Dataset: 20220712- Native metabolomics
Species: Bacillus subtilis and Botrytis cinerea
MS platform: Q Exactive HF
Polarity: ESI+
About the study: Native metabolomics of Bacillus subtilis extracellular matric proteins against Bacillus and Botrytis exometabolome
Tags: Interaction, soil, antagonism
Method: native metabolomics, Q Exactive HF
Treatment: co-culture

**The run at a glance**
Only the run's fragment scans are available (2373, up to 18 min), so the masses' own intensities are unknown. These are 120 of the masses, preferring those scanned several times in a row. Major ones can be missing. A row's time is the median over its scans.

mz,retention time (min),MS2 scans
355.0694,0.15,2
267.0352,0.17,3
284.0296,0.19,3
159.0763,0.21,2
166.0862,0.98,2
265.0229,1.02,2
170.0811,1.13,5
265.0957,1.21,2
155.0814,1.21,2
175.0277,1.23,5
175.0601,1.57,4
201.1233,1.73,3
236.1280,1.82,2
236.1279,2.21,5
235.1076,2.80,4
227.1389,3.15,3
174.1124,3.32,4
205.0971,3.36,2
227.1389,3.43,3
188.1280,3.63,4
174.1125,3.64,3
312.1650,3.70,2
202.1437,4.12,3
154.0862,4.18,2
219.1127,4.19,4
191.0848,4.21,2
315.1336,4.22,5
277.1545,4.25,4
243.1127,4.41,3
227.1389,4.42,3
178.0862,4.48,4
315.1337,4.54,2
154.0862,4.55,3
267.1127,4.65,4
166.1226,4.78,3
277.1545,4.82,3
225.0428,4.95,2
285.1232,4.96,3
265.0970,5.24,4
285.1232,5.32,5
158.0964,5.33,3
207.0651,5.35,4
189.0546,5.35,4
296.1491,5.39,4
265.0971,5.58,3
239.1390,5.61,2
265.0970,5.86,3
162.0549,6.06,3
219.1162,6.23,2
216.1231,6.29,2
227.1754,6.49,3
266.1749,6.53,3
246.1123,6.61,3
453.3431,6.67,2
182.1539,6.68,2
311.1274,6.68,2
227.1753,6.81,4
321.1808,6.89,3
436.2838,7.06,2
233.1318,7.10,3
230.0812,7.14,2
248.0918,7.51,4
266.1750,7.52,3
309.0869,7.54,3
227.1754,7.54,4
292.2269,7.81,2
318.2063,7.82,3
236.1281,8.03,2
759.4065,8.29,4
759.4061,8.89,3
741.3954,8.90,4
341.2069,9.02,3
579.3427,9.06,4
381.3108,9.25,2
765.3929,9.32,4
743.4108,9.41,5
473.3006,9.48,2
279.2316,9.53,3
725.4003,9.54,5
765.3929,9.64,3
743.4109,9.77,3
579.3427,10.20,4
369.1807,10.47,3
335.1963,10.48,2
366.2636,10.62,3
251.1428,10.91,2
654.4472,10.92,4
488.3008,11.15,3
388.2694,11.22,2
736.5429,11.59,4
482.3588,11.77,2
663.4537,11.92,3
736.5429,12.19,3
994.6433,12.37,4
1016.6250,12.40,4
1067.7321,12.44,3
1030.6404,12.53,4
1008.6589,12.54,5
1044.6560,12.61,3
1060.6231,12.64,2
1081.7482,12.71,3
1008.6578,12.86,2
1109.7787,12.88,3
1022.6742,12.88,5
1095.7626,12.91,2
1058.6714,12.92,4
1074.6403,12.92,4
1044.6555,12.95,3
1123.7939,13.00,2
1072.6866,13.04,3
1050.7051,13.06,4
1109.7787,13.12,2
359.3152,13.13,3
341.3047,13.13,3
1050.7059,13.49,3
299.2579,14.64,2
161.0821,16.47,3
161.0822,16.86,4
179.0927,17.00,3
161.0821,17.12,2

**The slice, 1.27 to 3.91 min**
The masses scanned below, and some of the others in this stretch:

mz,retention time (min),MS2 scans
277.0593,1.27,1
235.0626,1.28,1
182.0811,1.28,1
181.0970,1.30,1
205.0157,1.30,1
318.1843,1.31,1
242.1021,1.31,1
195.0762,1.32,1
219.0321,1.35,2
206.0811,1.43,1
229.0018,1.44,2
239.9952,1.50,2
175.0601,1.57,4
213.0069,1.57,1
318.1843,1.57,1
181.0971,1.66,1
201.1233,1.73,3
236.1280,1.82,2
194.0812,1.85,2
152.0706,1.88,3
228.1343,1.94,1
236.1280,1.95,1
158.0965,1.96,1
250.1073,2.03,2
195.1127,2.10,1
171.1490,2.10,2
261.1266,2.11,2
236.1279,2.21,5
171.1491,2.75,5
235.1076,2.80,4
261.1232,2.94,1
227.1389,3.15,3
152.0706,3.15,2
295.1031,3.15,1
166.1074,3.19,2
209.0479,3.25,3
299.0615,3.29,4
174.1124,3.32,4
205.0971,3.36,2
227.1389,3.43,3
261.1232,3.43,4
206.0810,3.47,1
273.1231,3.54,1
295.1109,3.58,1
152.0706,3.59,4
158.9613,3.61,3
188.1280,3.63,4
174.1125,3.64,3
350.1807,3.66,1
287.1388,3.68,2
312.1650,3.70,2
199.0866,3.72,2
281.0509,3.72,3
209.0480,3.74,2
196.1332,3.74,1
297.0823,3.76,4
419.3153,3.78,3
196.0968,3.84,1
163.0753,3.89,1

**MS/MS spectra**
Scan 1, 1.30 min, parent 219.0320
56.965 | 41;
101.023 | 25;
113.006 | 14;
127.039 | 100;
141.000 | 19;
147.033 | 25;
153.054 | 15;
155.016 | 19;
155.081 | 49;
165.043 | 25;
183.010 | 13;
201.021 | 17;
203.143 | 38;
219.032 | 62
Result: Tentative composition C8H11O5S+. The call may need more than this one scan.

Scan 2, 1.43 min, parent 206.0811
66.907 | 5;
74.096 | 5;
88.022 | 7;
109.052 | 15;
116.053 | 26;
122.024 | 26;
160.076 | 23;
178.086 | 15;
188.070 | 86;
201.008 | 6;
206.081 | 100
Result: C11H12NO3+; most likely C11H11NO3 as [M+H]+. No structure assigned. Confidence 0.88.
Possible structures for C11H11NO3 [M+H]+ (probability):
  C#CCCC(=O)Nc1c(O)cccc1O (in silico) 0.14
  3-[(4-hydroxyanilino)methylidene]oxolan-2-one, O=C1OCCC1=CNc1ccc(O)cc1 0.05
  not listed 0.81
Annotated peaks:
  109.052 C6H7NO+•
  122.024 C6H4NO2+ loss of C5H8O
  160.076 C10H10NO+ loss of CH2O2
  178.086 C10H12NO2+ loss of CO
  188.070 C11H10NO2+ loss of H2O
  206.081 C11H12NO3+ precursor

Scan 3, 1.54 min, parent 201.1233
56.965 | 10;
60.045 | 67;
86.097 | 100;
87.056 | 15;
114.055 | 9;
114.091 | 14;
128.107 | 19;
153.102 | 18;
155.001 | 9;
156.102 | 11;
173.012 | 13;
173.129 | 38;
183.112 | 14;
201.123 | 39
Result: C9H17N2O3+; most likely C9H16N2O3 as [M+H]+. No structure assigned. Confidence 0.88. Class: Carboxylic acids and derivatives.
Annotated peaks:
  60.045 C2H6NO+ loss of C7H11NO2
  86.097 C5H12N+ loss of C4H5NO3
  87.056 C3H7N2O+ loss of C6H10O2
  114.055 C5H8NO2+ loss of C4H9NO
  114.091 C6H12NO+ loss of C3H5NO2
  128.107 C7H14NO+ loss of C2H3NO2
  153.102 C8H13N2O+ loss of CH4O2
  156.102 C8H14NO2+ loss of CH3NO
  173.129 C8H17N2O2+ loss of CO
  201.123 C9H17N2O3+ precursor

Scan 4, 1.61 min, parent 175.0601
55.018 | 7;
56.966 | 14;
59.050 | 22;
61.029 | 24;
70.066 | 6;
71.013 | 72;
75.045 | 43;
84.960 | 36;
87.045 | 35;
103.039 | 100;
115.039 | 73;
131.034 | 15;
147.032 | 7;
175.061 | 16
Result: Ion formula C7H11O5+; adduct and structure open. Confidence 0.99.
Annotated peaks:
  55.018 C3H3O+ loss of C4H8O4
  59.050 C3H7O+ loss of C4H4O4
  61.029 C2H5O2+ loss of C5H6O3
  71.013 C3H3O2+ loss of C4H8O3
  75.045 C3H7O2+ loss of C4H4O3
  87.045 C4H7O2+ loss of C3H4O3
  103.039 C4H7O3+ loss of C3H4O2
  115.039 C5H7O3+ loss of C2H4O2
  131.034 C5H7O4+ loss of C2H4O
  175.061 C7H11O5+ precursor

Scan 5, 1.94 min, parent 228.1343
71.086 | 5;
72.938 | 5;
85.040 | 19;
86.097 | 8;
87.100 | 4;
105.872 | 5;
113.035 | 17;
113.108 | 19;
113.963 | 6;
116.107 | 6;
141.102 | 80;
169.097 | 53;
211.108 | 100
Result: C10H18N3O3+; most likely C10H17N3O3 as [M+H]+. No structure assigned. Confidence 0.89. Class: Carboxylic acids and derivatives.
Possible structures for C10H17N3O3 [M+H]+ (probability):
  Cordycedipeptide A, CCC(C)C1NC(=O)C(CC(N)=O)NC1=O 0.39
  CC(C)CC1NC(=O)C(CC(N)=O)NC1=O 0.20
  not listed 0.41
Annotated peaks:
  71.086 C5H11+ loss of C5H7N3O3
  85.040 C3H5N2O+ loss of C7H13NO2
  86.097 C5H12N+ loss of C5H6N2O3
  113.035 C4H5N2O2+ loss of C6H13NO
  113.108 C6H13N2+ loss of C4H5NO3
  116.107 C6H14NO+ loss of C4H4N2O2
  141.102 C7H13N2O+ loss of C3H5NO2
  169.097 C8H13N2O2+ loss of C2H5NO
  211.108 C10H15N2O3+ loss of NH3

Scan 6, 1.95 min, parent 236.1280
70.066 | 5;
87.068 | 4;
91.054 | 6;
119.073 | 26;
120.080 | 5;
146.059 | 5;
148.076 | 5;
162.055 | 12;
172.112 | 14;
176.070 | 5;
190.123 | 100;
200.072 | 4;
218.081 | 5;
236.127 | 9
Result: C13H18NO3+; most likely C13H17NO3 as [M+H]+. No structure assigned. Confidence 0.95. Class: Carboxylic acids and derivatives.
Possible structures for C13H17NO3 [M+H]+ (probability):
  CC(=O)C(C)NC(Cc1ccccc1)C(=O)O (in silico) 0.19
  not listed 0.81
Annotated peaks:
  70.066 C4H8N+ loss of C9H10O3
  91.054 C7H7+ loss of C6H11NO3
  119.073 C8H9N+•
  120.080 C8H10N+ loss of C5H8O3
  148.076 C9H10NO+ loss of C4H8O2
  162.055 C9H8NO2+ loss of C4H10O
  172.112 C12H14N+ loss of CH2O2 + H2O
  176.070 C10H10NO2+ loss of C3H8O
  190.123 C12H16NO+ loss of CH2O2
  236.127 C13H18NO3+ precursor

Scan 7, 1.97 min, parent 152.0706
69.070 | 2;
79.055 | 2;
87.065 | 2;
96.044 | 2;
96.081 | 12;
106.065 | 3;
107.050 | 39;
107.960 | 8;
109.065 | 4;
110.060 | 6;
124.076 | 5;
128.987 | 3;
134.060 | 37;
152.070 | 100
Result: Level 3: related to the [M+H-H2O]+ ion of 3,4-dihydroxyphenylglycol, OCC(O)c1ccc(O)c(O)c1, with +HN -O (-0.9840 Da). 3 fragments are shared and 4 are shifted. Ion formula C8H10NO2+. The scaffold is a hypothesis.
Annotated peaks:
  69.070 C5H9+ loss of C3HNO2
  79.055 C6H7+ loss of C2H3NO2
  96.081 C6H10N+ loss of C2O2
  106.065 C7H8N+ loss of CH2O2
  107.050 C7H7O+ loss of CH3NO
  110.060 C6H8NO+ loss of C2H2O
  124.076 C7H10NO+ loss of CO
  134.060 C8H8NO+ loss of H2O
  152.070 C8H10NO2+ precursor

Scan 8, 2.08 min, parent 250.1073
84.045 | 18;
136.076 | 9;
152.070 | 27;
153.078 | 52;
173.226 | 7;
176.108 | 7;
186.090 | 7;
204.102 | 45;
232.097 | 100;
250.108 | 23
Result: C13H16NO4+; most likely C13H15NO4 as [M+H]+. No structure assigned. Confidence 0.76.
Annotated peaks:
  84.045 C4H6NO+ loss of C9H10O3
  136.076 C8H10NO+ loss of C5H6O3
  152.070 C8H10NO2+ loss of C5H6O2
  153.078 C8H11NO2+•
  176.108 C11H14NO+ loss of C2H2O3
  204.102 C12H14NO2+ loss of CH2O2
  232.097 C13H14NO3+ loss of H2O
  250.108 C13H16NO4+ precursor

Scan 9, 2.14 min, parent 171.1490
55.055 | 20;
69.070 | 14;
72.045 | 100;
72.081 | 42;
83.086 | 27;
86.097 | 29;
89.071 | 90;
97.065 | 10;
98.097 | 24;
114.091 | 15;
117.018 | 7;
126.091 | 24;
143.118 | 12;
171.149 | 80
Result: C9H19N2O+; most likely C9H18N2O as [M+H]+. No structure assigned. Confidence 0.92.
Possible structures for C9H18N2O [M+H]+ (probability):
  3-Cyclohexyl-1,1-dimethylurea, CN(C)C(=O)NC1CCCCC1 0.37
  not listed 0.63
Annotated peaks:
  55.055 C4H7+ loss of C5H12N2O
  69.070 C5H9+ loss of C4H10N2O
  72.045 C3H6NO+ loss of C6H13N
  72.081 C4H10N+ loss of C5H9NO
  83.086 C6H11+ loss of C3H8N2O
  86.097 C5H12N+ loss of C4H7NO
  89.071 C3H9N2O+ loss of C6H10
  97.065 C6H9O+ loss of C3H10N2
  98.097 C6H12N+ loss of C3H7NO
  114.091 C6H12NO+ loss of C3H7N
  126.091 C7H12NO+ loss of C2H7N
  143.118 C7H15N2O+ loss of C2H4
  171.149 C9H19N2O+ precursor

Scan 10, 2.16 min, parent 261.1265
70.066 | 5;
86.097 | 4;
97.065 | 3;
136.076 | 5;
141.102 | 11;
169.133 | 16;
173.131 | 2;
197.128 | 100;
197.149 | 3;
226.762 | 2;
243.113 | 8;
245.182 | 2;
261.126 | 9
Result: C11H21N2O3S+; most likely C11H20N2O3S as [M+H]+. No structure assigned. Confidence 0.94. Class: Carboxylic acids and derivatives.
Annotated peaks:
  70.066 C4H8N+ loss of C7H13NO3S
  136.076 C8H10NO+
  141.102 C7H13N2O+ loss of C4H8O2S
  169.133 C9H17N2O+ loss of C2H4O2S
  197.128 C10H17N2O2+ loss of CH4OS
  261.126 C11H21N2O3S+ precursor

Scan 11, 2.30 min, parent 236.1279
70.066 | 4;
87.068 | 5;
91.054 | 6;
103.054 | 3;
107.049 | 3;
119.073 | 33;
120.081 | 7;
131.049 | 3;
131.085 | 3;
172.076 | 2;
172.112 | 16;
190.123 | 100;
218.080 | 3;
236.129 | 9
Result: C13H18NO3+; most likely C13H17NO3 as [M+H]+. No structure assigned. Confidence 1.00. Class: Carboxylic acids and derivatives.
Possible structures for C13H17NO3 [M+H]+ (probability):
  CC(=O)C(C)NC(Cc1ccccc1)C(=O)O (in silico) 0.19
  not listed 0.81
Annotated peaks:
  91.054 C7H7+ loss of C6H11NO3
  119.073 C8H9N+•
  120.081 C8H10N+ loss of C5H8O3
  172.112 C12H14N+ loss of CH2O2 + H2O
  190.123 C12H16NO+ loss of CH2O2
  236.129 C13H18NO3+ precursor

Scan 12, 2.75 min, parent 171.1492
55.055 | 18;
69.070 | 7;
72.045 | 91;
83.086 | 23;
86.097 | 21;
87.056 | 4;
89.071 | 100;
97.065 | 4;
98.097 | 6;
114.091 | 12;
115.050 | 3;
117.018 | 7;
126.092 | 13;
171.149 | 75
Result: C9H19N2O+; most likely C9H18N2O as [M+H]+. No structure assigned. Confidence 0.93.
Possible structures for C9H18N2O [M+H]+ (probability):
  3-Cyclohexyl-1,1-dimethylurea, CN(C)C(=O)NC1CCCCC1 0.37
  not listed 0.63
Annotated peaks:
  55.055 C4H7+ loss of C5H12N2O
  69.070 C5H9+ loss of C4H10N2O
  72.045 C3H6NO+ loss of C6H13N
  83.086 C6H11+ loss of C3H8N2O
  86.097 C5H12N+ loss of C4H7NO
  87.056 C3H7N2O+ loss of C6H12
  89.071 C3H9N2O+ loss of C6H10
  98.097 C6H12N+ loss of C3H7NO
  114.091 C6H12NO+ loss of C3H7N
  126.092 C7H12NO+ loss of C2H7N
  171.149 C9H19N2O+ precursor

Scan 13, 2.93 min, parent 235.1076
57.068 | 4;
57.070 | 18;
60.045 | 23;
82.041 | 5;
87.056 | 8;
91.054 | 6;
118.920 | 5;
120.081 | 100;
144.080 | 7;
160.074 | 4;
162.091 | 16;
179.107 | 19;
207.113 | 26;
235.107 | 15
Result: C12H15N2O3+; most likely C12H14N2O3 as [M+H]+. No structure assigned. Confidence 0.71. Class: Carboxylic acids and derivatives.
Possible structures (probability):
  CYCLO(-PHE-SER), O=C1NC(Cc2ccccc2)C(=O)NC1CO as [M+H]+ 0.39
  cyclo(L-Tyr-Ala), CC1NC(=O)C(Cc2ccc(O)cc2)NC1=O as [M+H]+ 0.04
  Ser-phe, NC(CO)C(=O)NC(Cc1ccccc1)C(=O)O as [M+H-H2O]+ 0.04
  not listed 0.53
Annotated peaks:
  57.070 C4H9+ loss of C8H6N2O3
  60.045 C2H6NO+ loss of C10H9NO2
  87.056 C3H7N2O+ loss of C9H8O2
  91.054 C7H7+ loss of C5H8N2O3
  120.081 C8H10N+ loss of C4H5NO3
  144.080 C10H10N+ loss of C2H5NO3
  162.091 C10H12NO+ loss of C2H3NO2
  179.107 C11H15O2+ loss of CN2O
  207.113 C11H15N2O2+ loss of CO
  235.107 C12H15N2O3+ precursor

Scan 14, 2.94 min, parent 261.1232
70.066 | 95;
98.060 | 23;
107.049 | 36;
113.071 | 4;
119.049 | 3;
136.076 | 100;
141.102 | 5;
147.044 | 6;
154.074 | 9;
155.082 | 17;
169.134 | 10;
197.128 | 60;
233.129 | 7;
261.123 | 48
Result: Neutral formula C14H16N2O3 ([M+H]+); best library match cyclo(tyrosyl-prolyl), SMILES O=C1C(Cc2ccc(O)cc2)N=C(O)C2CCCN12. Isomers are not excluded. Class: Organic acids and derivatives > Carboxylic acids and derivatives.
Annotated peaks:
  70.066 C4H8N+ pyrrolinium (proline/pyrrolidine immonium)
  98.060 C5H8NO+ loss of C9H9NO2
  107.049 C7H7O+ hydroxybenzyl
  113.071 C5H9N2O+ loss of C9H8O2
  119.049 C8H7O+ loss of C6H10N2O2
  136.076 C8H10NO+ tyrosine immonium
  147.044 C9H7O2+ loss of C5H10N2O
  155.082 C7H11N2O2+ (*C1N=C(O)C2CCCN2C1=O)
  233.129 C13H17N2O2+ loss of CO
  261.123 C14H17N2O3+ precursor

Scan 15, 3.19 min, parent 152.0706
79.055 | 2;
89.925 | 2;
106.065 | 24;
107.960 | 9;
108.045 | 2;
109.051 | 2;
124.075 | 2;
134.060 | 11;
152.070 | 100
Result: C8H10NO2+; most likely C8H9NO2 as [M+H]+. No structure assigned. Confidence 0.95. Class: Pyridines and derivatives.
Possible structures for C8H9NO2 [M+H]+ (probability):
  2,6-dimethylpyridine-3-carboxylic acid, Cc1ccc(C(=O)O)c(C)n1 0.33
  not listed 0.67
Annotated peaks:
  79.055 C6H7+ loss of C2H3NO2
  106.065 C7H8N+ loss of CH2O2
  108.045 C6H6NO+ loss of C2H4O
  124.075 C7H10NO+ loss of CO
  134.060 C8H8NO+ loss of H2O
  152.070 C8H10NO2+ precursor

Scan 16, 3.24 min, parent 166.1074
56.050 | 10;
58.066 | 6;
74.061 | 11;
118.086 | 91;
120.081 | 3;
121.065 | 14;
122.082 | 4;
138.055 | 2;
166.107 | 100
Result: Tentatively 2-hydroxy-N,N-bis(2-hydroxyethyl)ethanamine oxide, [O-][N+](CCO)(CCO)CCO (C6H15NO4, [M+H]+). Confidence 0.63. Class: Organonitrogen compounds.
Possible structures for C6H15NO4 [M+H]+ (probability):
  2-hydroxy-N,N-bis(2-hydroxyethyl)ethanamine oxide, [O-][N+](CCO)(CCO)CCO 0.63
  not listed 0.37
Annotated peaks:
  56.050 C3H6N+
  58.066 C3H8N+ loss of C3H8O4
  74.061 C3H8NO+ loss of C3H8O3
  118.086 C5H12NO2+ loss of CH4O2
  122.082 C4H12NO3+ loss of C2H4O
  166.107 C6H16NO4+ precursor

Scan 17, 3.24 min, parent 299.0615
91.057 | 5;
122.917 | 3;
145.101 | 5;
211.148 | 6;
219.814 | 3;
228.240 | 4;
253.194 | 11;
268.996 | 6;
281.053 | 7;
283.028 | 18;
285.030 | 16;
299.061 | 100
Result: Likely metal adduct ion. Confidence 0.52.

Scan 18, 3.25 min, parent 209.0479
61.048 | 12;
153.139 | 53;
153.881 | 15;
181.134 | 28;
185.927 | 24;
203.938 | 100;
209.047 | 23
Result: Likely inorganic or metal-containing ion. This scan alone may not settle the call. Confidence 0.78.

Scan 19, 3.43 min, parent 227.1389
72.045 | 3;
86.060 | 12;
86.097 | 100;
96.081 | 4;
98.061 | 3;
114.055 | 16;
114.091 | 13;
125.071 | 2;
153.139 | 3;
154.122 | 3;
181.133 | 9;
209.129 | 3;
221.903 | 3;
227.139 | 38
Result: C11H19N2O3+; most likely C11H18N2O3 as [M+H]+. No structure assigned. Confidence 0.94. Class: Carboxylic acids and derivatives.
Possible structures for C11H18N2O3 [M+H]+ (probability):
  CC(C)CC1NC(=O)C2C(O)CCN2C1=O 0.27
  cyclo(L-Leu-L-4-Hyp), CC(C)CC1NC(=O)C2CC(O)CN2C1=O 0.12
  cyclo(2-Hydroxy-Pro-Leu), CC(C)CC1NC(=O)C2(O)CCCN2C1=O 0.09
  CCC(C)C1NC(=O)C2C(O)CCN2C1=O 0.06
  CC(C)CC1N=C(O)C2CCC(O)N2C1=O 0.06
  not listed 0.40
Annotated peaks:
  86.060 C4H8NO+ loss of C7H11NO2
  86.097 C5H12N+ loss of C6H7NO3
  114.055 C5H8NO2+ loss of C6H11NO
  114.091 C6H12NO+ loss of C5H7NO2
  181.133 C10H17N2O+ loss of CH2O2
  227.139 C11H19N2O3+ precursor

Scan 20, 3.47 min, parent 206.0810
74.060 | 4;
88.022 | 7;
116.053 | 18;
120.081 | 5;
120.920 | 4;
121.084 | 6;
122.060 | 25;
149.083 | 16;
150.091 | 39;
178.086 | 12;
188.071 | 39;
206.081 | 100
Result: Ion formula C11H12NO3+; adduct and structure open. Confidence 0.99.
Possible structures for C11H11NO3 [M+H]+ (probability):
  C#CCCC(=O)Nc1c(O)cccc1O (in silico) 0.16
  not listed 0.84
Annotated peaks:
  74.060 C3H8NO+ loss of C8H4O2
  120.081 C8H10N+ loss of C3H2O3
  122.060 C7H8NO+ loss of C4H4O2
  149.083 C9H11NO+•
  150.091 C9H12NO+ loss of C2O2
  178.086 C10H12NO2+ loss of CO
  188.071 C11H10NO2+ loss of H2O
  206.081 C11H12NO3+ precursor

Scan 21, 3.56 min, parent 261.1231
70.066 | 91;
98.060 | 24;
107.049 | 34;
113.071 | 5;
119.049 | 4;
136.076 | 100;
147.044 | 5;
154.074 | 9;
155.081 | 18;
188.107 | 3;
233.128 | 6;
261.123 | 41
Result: C14H16N2O3, seen as [M+H]+. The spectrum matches cyclo(tyrosyl-prolyl), C1CCC2C(O)=NC(Cc3ccc(O)cc3)C(=O)N12 (MSI level 2). Class: Organic acids and derivatives / Carboxylic acids and derivatives.
Annotated peaks:
  70.066 C4H8N+ pyrrolinium (proline/pyrrolidine immonium)
  98.060 C5H8NO+ loss of C9H9NO2
  107.049 C7H7O+ hydroxybenzyl
  113.071 C5H9N2O+ loss of C9H8O2
  119.049 C8H7O+ loss of C6H10N2O2
  136.076 C8H10NO+ tyrosine immonium
  147.044 C9H7O2+ loss of C5H10N2O
  155.081 C7H11N2O2+ (*C1N=C(O)C2CCCN2C1=O)
  188.107 C12H14NO+ loss of C2H3NO2
  233.128 C13H17N2O2+ loss of CO
  261.123 C14H17N2O3+ precursor

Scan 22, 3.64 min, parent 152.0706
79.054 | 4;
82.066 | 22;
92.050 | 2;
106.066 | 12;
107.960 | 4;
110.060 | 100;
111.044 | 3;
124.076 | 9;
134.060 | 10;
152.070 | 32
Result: C8H9NO2, [M+H]+: Acetaminophen or an isomer (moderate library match). CC(=O)Nc1ccc(O)cc1 Could also be 2-Acetamidophenol (CC(=O)Nc1ccccc1O). Class: Benzenoids / Phenols.
Annotated peaks:
  82.066 C5H8N+ loss of C3H2O2
  92.050 C6H6N+ loss of C2H4O2
  110.060 C6H8NO+ loss of C2H2O
  111.044 C6H7O2+ loss of C2H3N
  134.060 C8H8NO+ loss of H2O
  152.070 C8H10NO2+ precursor

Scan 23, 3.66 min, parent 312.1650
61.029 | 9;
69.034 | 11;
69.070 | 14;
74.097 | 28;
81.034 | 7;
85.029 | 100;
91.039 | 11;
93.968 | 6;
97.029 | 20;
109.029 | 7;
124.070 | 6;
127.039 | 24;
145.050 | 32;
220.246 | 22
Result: Ion formula C12H26NO8+; adduct and structure open. Confidence 1.00.
Annotated peaks:
  61.029 C2H5O2+
  69.034 C4H5O+
  69.070 C5H9+
  81.034 C5H5O+
  85.029 C4H5O2+
  91.039 C3H7O3+
  97.029 C5H5O2+
  109.029 C6H5O2+
  127.039 C6H7O3+
  145.050 C6H9O4+

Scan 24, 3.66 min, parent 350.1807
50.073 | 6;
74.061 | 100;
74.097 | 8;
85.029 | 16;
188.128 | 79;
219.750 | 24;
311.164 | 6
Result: Ion formula C15H28NO8+; adduct and structure open. Confidence 1.00.
Annotated peaks:
  74.061 C3H8NO+
  74.097 C4H12N+
  85.029 C4H5O2+
  188.128 C9H18NO3+ loss of C6H10O5

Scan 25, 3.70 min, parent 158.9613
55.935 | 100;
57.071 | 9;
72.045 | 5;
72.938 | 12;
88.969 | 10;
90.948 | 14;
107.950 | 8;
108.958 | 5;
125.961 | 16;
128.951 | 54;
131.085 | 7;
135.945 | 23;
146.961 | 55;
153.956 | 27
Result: Likely salt cluster ion. Confidence 0.80.

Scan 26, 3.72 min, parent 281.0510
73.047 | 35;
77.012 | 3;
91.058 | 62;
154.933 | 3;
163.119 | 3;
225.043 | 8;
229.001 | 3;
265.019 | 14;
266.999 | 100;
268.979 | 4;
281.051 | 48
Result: Likely siloxane background ion. Confidence 0.95.

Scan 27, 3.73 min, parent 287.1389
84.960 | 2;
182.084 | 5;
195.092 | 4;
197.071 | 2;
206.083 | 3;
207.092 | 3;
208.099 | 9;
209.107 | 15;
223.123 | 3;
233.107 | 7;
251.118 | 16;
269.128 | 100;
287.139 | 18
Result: C16H19N2O3+; most likely C16H18N2O3 as [M+H]+. No structure assigned. Confidence 0.97. Class: Harmala alkaloids.
Possible structures for C16H18N2O3 [M+H]+ (probability):
  5-(9H-pyrido[3,4-b]indol-1-yl)pentane-1,2,5-triol, OCC(O)CCC(O)c1nccc2c1[nH]c1ccccc12 (in silico) 0.07
  CC(C(O)CO)C(O)c1nccc2c1[nH]c1ccccc12 (in silico) 0.05
  OCC(O)C(O)CCc1nccc2c1[nH]c1ccccc12 (in silico) 0.03
  not listed 0.85
Annotated peaks:
  195.092 C13H11N2+ loss of C3H8O3
  209.107 C14H13N2+ loss of C2H6O3
  233.107 C16H13N2+ loss of 3 H2O
  251.118 C16H15N2O+ loss of 2 H2O
  269.128 C16H17N2O2+ loss of H2O
  287.139 C16H19N2O3+ precursor

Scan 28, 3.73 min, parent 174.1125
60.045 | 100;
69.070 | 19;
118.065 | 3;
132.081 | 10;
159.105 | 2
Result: C8H16NO3+; most likely C8H15NO3 as [M+H]+. No structure assigned. Confidence 0.91. Class: Carboxylic acids and derivatives.
Annotated peaks:
  60.045 C2H6NO+ loss of C6H10O2
  69.070 C5H9+ loss of C3H7NO3

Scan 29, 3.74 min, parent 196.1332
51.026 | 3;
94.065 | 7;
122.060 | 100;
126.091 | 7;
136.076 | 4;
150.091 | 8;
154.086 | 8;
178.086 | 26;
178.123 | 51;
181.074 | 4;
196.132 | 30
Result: Ion formula C11H18NO2+; adduct and structure open. Confidence 1.00.
Annotated peaks:
  94.065 C6H8N+ loss of C5H10O2
  122.060 C7H8NO+ loss of C4H10O
  126.091 C7H12NO+ loss of C4H6O
  136.076 C8H10NO+ loss of C3H8O
  150.091 C9H12NO+ loss of C2H6O
  154.086 C8H12NO2+ loss of C3H6
  178.123 C11H16NO+ loss of H2O
  196.132 C11H18NO2+ precursor

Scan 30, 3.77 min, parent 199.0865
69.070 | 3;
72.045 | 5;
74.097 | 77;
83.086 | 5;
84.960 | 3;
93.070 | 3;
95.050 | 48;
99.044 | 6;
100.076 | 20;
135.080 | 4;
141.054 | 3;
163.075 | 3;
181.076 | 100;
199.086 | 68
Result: C12H11N2O+; most likely C12H10N2O as [M+H]+. No structure assigned. Confidence 0.93.
Possible structures for C12H10N2O [M+H]+ (probability):
  OCc1nccc2c1[nH]c1ccccc12 0.18
  9H-pyrido[3,4-b]indol-3-ylmethanol, OCc1cc2c(cn1)[nH]c1ccccc12 0.09
  not listed 0.73
Annotated peaks:
  72.045 C3H6NO+ loss of C9H5N
  95.050 C6H7O+ loss of C6H4N2
  181.076 C12H9N2+ loss of H2O
  199.086 C12H11N2O+ precursor

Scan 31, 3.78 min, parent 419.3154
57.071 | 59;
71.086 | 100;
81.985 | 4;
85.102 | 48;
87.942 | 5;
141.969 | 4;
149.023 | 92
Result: Small ions: 85.102 C6H13+, 71.086 C5H11+.

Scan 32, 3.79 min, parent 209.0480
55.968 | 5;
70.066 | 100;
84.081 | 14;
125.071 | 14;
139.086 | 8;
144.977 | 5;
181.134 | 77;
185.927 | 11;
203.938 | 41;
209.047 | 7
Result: Small ions: 70.066 C4H8N+. Often a marker: 70.066 (proline immonium); isomers are possible.

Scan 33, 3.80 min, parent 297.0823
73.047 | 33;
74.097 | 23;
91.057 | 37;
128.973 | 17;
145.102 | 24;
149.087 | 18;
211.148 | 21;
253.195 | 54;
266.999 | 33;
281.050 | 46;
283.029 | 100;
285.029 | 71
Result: Small ions: 74.097 C4H12N+.

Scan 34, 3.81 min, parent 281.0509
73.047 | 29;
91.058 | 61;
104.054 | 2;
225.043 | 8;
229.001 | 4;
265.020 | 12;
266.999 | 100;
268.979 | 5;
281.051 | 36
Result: Likely siloxane background ion. Confidence 0.95.

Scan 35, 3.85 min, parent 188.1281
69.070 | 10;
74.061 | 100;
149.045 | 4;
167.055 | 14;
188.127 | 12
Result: C9H18NO3+; most likely C9H17NO3 as [M+H]+. No structure assigned. Confidence 0.83.
Possible structures for C9H17NO3 [M+H]+ (probability):
  CC(O)C(NC1CCCC1)C(=O)O 0.38
  2-(cyclopentylamino)-3-methoxypropanoic acid, COCC(NC1CCCC1)C(=O)O 0.05
  not listed 0.57
Annotated peaks:
  69.070 C5H9+ loss of C4H9NO3
  74.061 C3H8NO+ loss of C6H10O2
  188.127 C9H18NO3+ precursor

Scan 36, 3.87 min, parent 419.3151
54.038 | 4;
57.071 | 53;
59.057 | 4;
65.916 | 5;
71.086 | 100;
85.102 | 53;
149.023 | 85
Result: Small ions: 85.102 C6H13+, 71.086 C5H11+.

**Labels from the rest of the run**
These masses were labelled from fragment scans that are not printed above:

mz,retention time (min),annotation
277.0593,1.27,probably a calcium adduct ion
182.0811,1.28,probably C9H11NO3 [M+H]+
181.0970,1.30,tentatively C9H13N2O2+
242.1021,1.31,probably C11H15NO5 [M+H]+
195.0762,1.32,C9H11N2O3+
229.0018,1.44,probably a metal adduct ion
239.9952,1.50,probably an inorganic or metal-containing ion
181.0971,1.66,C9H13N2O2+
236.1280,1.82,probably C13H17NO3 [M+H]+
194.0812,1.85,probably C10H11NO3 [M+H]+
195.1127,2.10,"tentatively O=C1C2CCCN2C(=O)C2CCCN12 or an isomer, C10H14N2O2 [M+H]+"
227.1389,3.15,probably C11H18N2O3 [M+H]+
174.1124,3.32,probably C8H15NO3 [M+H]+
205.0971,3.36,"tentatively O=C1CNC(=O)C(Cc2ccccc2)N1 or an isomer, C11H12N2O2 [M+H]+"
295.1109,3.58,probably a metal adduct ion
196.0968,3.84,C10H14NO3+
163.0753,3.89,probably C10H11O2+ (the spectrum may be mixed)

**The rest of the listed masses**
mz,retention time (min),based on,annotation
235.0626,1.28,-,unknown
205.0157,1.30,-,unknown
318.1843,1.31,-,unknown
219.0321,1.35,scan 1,tentatively C8H11O5S+
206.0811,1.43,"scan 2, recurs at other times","probably C11H11NO3 [M+H]+ (perhaps background, or a peak's tail)"
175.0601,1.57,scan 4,C7H11O5+
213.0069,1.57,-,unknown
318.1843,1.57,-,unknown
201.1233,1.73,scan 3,probably C9H16N2O3 [M+H]+
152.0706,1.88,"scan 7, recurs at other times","C8H10NO2+ (perhaps background, or a peak's tail)"
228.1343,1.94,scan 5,probably C10H17N3O3 [M+H]+
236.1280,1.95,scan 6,probably C13H17NO3 [M+H]+
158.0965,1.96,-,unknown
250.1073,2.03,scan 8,probably C13H15NO4 [M+H]+
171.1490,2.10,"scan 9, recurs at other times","probably C9H18N2O [M+H]+ (perhaps background, or a peak's tail)"
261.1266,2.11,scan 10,probably C11H20N2O3S [M+H]+
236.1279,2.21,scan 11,probably C13H17NO3 [M+H]+
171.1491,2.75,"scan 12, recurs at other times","probably C9H18N2O [M+H]+ (perhaps background, or a peak's tail)"
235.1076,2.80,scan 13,probably C12H14N2O3 [M+H]+
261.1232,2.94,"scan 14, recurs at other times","putatively cyclo(tyrosyl-prolyl), C14H16N2O3 [M+H]+ (perhaps background, or a peak's tail)"
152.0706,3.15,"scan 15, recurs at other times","probably C8H9NO2 [M+H]+ (perhaps background, or a peak's tail)"
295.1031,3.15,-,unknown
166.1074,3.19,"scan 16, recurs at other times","tentatively 2-hydroxy-N,N-bis(2-hydroxyethyl)ethanamine oxide, C6H15NO4 [M+H]+, usually a lab contaminant (perhaps background, or a peak's tail)"
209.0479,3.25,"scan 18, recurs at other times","probably an inorganic or metal-containing ion (perhaps background, or a peak's tail)"
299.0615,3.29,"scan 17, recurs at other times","probably a metal adduct ion (perhaps background, or a peak's tail)"
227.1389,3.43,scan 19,probably C11H18N2O3 [M+H]+
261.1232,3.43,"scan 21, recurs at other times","putatively cyclo(tyrosyl-prolyl), C14H16N2O3 [M+H]+ (perhaps background, or a peak's tail)"
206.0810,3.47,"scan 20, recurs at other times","C11H12NO3+ (perhaps background, or a peak's tail)"
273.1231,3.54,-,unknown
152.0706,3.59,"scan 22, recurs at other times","tentatively Acetaminophen or an isomer, C8H9NO2 [M+H]+ (perhaps background, or a peak's tail)"
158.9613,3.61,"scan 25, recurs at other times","probably a salt cluster ion (perhaps background, or a peak's tail)"
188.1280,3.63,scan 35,probably C9H17NO3 [M+H]+
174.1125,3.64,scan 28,probably C8H15NO3 [M+H]+
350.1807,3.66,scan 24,C15H28NO8+
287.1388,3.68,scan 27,probably C16H18N2O3 [M+H]+
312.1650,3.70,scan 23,C12H26NO8+
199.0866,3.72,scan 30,probably C12H10N2O [M+H]+
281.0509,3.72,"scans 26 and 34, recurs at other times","probably a siloxane background ion (perhaps background, or a peak's tail)"
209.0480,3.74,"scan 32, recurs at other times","unknown (perhaps background, or a peak's tail)"
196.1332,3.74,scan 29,C11H18NO2+
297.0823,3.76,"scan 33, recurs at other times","unknown (perhaps background, or a peak's tail)"
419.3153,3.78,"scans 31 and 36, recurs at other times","unknown (perhaps background, or a peak's tail)"